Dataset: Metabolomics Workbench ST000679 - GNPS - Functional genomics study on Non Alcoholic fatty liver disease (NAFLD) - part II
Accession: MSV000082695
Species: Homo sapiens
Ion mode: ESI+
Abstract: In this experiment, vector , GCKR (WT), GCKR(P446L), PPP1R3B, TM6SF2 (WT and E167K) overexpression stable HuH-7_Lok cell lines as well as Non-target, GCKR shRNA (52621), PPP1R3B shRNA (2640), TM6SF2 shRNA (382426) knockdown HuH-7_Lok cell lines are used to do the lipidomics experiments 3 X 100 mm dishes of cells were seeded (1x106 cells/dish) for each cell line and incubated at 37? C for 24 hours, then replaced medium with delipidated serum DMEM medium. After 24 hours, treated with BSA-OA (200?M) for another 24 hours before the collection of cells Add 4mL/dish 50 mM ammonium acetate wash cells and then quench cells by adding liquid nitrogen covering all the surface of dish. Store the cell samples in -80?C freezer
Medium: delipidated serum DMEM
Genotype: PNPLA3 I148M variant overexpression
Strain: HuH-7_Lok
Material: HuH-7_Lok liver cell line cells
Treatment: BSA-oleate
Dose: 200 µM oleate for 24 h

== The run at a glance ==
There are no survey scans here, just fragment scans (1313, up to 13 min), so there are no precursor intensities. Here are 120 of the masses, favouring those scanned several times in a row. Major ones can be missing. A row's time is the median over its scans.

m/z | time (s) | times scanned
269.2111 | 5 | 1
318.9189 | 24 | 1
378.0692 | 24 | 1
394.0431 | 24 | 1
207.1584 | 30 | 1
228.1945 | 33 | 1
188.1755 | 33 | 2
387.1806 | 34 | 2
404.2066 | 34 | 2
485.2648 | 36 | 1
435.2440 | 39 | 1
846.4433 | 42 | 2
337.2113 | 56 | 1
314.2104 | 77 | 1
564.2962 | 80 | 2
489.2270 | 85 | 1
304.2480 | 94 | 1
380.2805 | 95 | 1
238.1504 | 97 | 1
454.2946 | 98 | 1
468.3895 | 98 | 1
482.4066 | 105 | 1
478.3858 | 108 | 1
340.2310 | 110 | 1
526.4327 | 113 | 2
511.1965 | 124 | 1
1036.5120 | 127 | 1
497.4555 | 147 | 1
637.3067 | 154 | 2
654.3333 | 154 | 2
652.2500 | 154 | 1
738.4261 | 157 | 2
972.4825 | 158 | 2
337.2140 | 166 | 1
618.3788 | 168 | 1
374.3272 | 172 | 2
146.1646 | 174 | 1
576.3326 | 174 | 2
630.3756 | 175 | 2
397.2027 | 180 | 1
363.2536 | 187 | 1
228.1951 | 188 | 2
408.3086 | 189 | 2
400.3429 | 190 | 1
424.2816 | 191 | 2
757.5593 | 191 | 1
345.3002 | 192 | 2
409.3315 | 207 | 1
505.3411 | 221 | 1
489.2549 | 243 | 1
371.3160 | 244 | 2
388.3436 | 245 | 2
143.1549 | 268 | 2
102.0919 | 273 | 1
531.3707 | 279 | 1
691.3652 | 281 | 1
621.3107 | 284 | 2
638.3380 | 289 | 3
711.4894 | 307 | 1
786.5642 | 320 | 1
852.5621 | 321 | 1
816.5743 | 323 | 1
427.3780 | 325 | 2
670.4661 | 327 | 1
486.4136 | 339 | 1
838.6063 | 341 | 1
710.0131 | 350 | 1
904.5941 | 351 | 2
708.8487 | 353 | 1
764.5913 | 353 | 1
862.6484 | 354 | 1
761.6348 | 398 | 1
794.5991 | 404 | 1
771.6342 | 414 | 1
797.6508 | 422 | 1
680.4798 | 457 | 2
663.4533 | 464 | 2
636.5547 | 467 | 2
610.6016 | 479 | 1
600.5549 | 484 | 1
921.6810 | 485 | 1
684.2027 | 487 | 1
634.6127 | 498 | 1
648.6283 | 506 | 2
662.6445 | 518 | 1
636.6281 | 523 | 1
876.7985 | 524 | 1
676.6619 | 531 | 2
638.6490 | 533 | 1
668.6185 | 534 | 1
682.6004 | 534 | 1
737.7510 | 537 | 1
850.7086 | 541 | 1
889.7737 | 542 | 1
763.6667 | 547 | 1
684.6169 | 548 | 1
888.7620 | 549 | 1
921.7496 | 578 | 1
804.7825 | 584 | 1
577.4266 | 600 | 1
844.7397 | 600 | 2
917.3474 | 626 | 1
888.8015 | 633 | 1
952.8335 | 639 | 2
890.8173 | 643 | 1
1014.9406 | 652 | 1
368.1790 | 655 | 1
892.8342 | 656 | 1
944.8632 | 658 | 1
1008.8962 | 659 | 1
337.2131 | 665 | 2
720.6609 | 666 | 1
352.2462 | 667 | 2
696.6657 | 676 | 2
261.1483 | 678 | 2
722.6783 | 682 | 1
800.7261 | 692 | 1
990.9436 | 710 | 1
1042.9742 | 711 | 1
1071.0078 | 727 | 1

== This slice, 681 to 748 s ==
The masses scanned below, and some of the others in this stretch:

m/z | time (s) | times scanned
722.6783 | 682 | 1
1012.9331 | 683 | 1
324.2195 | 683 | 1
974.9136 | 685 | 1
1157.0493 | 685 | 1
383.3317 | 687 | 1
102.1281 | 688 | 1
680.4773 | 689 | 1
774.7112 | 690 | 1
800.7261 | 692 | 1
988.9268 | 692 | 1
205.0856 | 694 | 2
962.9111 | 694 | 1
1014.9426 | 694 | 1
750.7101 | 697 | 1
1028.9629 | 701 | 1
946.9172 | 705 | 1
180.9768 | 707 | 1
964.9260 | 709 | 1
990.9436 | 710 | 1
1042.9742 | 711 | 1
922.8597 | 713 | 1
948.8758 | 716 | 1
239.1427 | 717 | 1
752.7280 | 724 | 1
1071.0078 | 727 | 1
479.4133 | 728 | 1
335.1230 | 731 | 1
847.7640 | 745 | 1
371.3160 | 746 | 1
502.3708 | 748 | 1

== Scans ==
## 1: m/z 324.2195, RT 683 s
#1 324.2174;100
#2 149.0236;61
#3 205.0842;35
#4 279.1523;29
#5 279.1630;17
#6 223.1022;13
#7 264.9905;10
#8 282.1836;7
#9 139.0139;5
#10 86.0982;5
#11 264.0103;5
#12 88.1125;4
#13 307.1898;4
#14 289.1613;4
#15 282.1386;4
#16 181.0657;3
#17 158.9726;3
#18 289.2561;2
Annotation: Tentative composition C18H30NO4+. This scan alone may not settle the call.

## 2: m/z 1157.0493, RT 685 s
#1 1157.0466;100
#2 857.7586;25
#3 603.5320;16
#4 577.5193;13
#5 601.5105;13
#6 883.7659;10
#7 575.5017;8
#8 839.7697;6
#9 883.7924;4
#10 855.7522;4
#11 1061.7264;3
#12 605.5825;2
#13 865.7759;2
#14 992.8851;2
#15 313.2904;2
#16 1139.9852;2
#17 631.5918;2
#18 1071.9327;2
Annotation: Composition C73H138NO8+; not identified further.

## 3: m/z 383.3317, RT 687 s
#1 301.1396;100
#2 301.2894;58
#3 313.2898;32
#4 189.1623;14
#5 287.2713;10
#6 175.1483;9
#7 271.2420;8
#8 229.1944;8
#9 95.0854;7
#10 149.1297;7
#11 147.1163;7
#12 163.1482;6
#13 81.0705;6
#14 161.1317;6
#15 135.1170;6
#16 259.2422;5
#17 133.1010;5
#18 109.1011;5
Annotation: Tentative composition C27H43O+. This spectrum alone may not be enough to confirm it. Estimated probability 0.60.
Fragment ions: 81.0705 C6H9+; 95.0854 C7H11+; 109.1011 C8H13+; 133.1010 C10H13+; 135.1170 C10H15+; 147.1163 C11H15+; 161.1317 C12H17+; 163.1482 C12H19+; 175.1483 C13H19+; 189.1623 C14H21+ loss of C13H22O; 229.1944 C17H25+ loss of C10H18O; 259.2422 C19H31+ loss of C8H12O; 271.2420 C20H31+ loss of C7H12O; 287.2713 C21H35+ loss of C6H8O; 301.2894 C22H37+ loss of C5H6O; 313.2898 C23H37+ loss of C4H6O

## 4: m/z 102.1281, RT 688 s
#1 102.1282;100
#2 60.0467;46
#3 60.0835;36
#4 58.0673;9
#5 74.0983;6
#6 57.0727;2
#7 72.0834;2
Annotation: Tentative composition C6H16N+.

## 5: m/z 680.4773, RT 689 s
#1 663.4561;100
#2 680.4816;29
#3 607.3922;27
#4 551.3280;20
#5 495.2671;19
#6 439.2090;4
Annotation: [M+NH4]+ of C42H63O4P, probably Tris(2,4-di-tert-butylphenyl)phosphate, CC(C)(C)c1ccc(OP(=O)(Oc2ccc(C(C)(C)C)cc2C(C)(C)C)Oc2ccc(C(C)(C)C)cc2C(C)(C)C)c(C(C)(C)C)c1. Estimated probability 0.73. Likely class: Organic phosphoric acids and derivatives.
Chance of each structure for C42H63O4P [M+NH4]+: Tris(2,4-di-tert-butylphenyl)phosphate, CC(C)(C)c1ccc(OP(=O)(Oc2ccc(C(C)(C)C)cc2C(C)(C)C)Oc2ccc(C(C)(C)C)cc2C(C)(C)C)c(C(C)(C)C)c1, p=0.73; tris(3,5-ditert-butylphenyl) phosphate, CC(C)(C)c1cc(OP(=O)(Oc2cc(C(C)(C)C)cc(C(C)(C)C)c2)Oc2cc(C(C)(C)C)cc(C(C)(C)C)c2)cc(C(C)(C)C)c1, p=0.04; none of these, p=0.23
Fragment ions: 495.2671 C30H40O4P+ loss of C12H27N; 551.3280 C34H48O4P+ loss of C8H19N; 607.3922 C38H56O4P+ loss of C4H11N; 663.4561 C42H64O4P+ loss of NH3; 680.4816 C42H67NO4P+ precursor

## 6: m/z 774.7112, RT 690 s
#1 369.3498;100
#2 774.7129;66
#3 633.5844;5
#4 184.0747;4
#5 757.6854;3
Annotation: Tentatively the lipid CE 26:4 (C53H88O2, [M+NH4]+). Estimated probability 0.64.
Fragment ions: 369.3498 C27H45+; 774.7129 C53H92NO2+ precursor

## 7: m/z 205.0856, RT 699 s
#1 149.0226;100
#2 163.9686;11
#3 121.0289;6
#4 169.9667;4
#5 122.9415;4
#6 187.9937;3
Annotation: [M+H-H2O]+ of C12H14O4; probably Monobutyl phthalate, CCCCOC(=O)c1ccccc1C(=O)O or a near isomer. Estimated probability 0.83. Likely class: Benzene and substituted derivatives.
Chance of each structure for C12H14O4 [M+H-H2O]+: Monobutyl phthalate, CCCCOC(=O)c1ccccc1C(=O)O, p=0.40; none of these, p=0.60
Fragment ions: 121.0289 C7H5O2+ loss of C5H8O; 149.0226 C8H5O3+ loss of C4H8

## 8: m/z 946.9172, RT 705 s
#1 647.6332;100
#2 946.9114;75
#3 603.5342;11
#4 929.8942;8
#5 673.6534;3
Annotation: Likely formula C61H116O5 ([M+NH4]+, ion C61H120NO5+). Estimated probability 0.82. Likely class: Glycerolipids.
Fragment ions: 647.6332 C43H83O3+; 929.8942 C61H117O5+ loss of NH3; 946.9114 C61H120NO5+ precursor

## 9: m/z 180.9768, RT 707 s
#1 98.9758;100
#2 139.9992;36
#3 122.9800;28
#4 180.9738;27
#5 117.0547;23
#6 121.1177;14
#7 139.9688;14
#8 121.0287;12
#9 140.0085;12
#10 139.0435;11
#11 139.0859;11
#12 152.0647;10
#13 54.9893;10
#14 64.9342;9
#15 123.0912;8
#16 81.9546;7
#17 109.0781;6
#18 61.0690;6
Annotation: No formula scored well. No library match.

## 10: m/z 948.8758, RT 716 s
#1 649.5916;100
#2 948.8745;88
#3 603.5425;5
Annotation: Tentative composition C63H114NO4+. Estimated probability 0.66.
Chance of each structure for C63H110O4 [M+NH4]+: CCCCCCCCC=CCCCCCCCC(=O)OCC(C)CCCC(C)C1CCC2C3CC=C4CC(OC(=O)CCCCCCCC=CCCCCCCCC)CCC4(C)C3CCC12C (in silico), p=0.07; CCCCCCCCC=CCCCCCCCC(=O)OC1CCC2(C)C(=CCC3C2CCC2(C)C(C(C)CCC(OC(=O)CCCCCCCC=CCCCCCCCC)C(C)C)CCC32)C1 (in silico), p=0.03; none of these, p=0.90
Fragment ions: 649.5916 C45H77O2+; 948.8745 C63H114NO4+ precursor

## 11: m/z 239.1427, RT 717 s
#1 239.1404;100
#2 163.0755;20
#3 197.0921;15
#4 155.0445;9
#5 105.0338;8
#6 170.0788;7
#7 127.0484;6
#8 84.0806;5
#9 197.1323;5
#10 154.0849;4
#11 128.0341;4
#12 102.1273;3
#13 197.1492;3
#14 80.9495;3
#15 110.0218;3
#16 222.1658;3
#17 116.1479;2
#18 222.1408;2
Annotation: Neutral losses: C2H2O to 197.1323. Low-mass fragments fit 102.1273 C6H16N+. No formula scored well. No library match.

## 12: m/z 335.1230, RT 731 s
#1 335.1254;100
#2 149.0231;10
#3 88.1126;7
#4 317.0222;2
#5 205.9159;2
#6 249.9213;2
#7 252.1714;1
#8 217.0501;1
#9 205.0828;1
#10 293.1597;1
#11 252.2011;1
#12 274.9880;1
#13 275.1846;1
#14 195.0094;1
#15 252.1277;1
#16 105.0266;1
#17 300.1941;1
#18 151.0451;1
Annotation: Tentative composition C19H20NaO4+. Another ion of the same compound would help confirm this.

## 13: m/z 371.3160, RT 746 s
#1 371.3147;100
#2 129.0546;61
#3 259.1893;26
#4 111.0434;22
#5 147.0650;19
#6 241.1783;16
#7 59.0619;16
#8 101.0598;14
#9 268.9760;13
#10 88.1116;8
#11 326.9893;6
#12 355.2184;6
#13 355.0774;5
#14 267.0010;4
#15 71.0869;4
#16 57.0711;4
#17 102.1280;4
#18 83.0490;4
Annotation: [M+H]+ of C22H42O4; best candidate, uncertain: Di(2-ethylhexyl) adipate, CCCCC(CC)COC(=O)CCCCC(=O)OCC(CC)CCCC. Estimated probability 0.55. Likely class: Fatty Acyls.
Chance of each structure for C22H42O4 [M+H]+: Di(2-ethylhexyl) adipate, CCCCC(CC)COC(=O)CCCCC(=O)OCC(CC)CCCC, p=0.55; Dioctyl adipate, CCCCCCCCOC(=O)CCCCC(=O)OCCCCCCCC, p=0.12; bis(6-methylheptyl) hexanedioate, CC(C)CCCCCOC(=O)CCCCC(=O)OCCCCCC(C)C, p=0.04; none of these, p=0.29
Fragment ions: 57.0711 C4H9+; 83.0490 C5H7O+; 101.0598 C5H9O2+; 111.0434 C6H7O2+; 129.0546 C6H9O3+; 147.0650 C6H11O4+; 241.1783 C14H25O3+ loss of C8H18O; 259.1893 C14H27O4+ loss of C8H16; 371.3147 C22H43O4+ precursor

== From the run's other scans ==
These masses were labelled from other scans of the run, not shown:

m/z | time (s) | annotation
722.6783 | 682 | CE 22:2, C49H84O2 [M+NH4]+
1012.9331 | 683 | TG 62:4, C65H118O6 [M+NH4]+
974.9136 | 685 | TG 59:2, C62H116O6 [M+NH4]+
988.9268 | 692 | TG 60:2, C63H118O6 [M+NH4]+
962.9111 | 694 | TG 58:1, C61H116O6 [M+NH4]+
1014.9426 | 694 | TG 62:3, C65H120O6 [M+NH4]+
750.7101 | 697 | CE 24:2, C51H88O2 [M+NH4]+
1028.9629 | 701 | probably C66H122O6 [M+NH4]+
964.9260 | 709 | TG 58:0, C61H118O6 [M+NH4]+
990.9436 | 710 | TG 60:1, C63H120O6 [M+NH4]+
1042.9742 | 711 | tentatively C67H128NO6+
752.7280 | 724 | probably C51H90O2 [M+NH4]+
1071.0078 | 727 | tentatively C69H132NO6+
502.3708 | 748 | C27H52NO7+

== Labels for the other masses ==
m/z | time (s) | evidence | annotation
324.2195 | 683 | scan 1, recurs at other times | tentatively C18H30NO4+ (perhaps background, or a peak's tail)
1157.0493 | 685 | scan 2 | probably C73H138NO8+
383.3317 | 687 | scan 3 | tentatively C27H43O+
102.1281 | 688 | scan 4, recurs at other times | tentatively C6H16N+ (perhaps background, or a peak's tail)
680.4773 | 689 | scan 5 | likely Tris(2,4-di-tert-butylphenyl)phosphate, C42H63O4P [M+NH4]+, usually a lab contaminant
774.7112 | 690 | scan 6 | tentatively CE 26:4, C53H88O2 [M+NH4]+
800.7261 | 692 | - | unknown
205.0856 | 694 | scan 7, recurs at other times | likely Monobutyl phthalate or an isomer, C12H14O4 [M+H-H2O]+, usually a lab contaminant (perhaps background, or a peak's tail)
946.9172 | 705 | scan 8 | probably C61H116O5 [M+NH4]+
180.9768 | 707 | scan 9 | unknown
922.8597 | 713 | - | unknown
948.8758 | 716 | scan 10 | tentatively C63H114NO4+
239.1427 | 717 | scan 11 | unknown
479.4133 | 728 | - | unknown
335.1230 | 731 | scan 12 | tentatively C19H20NaO4+
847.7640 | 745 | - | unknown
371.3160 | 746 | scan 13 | tentatively Di(2-ethylhexyl) adipate, C22H42O4 [M+H]+, usually a lab contaminant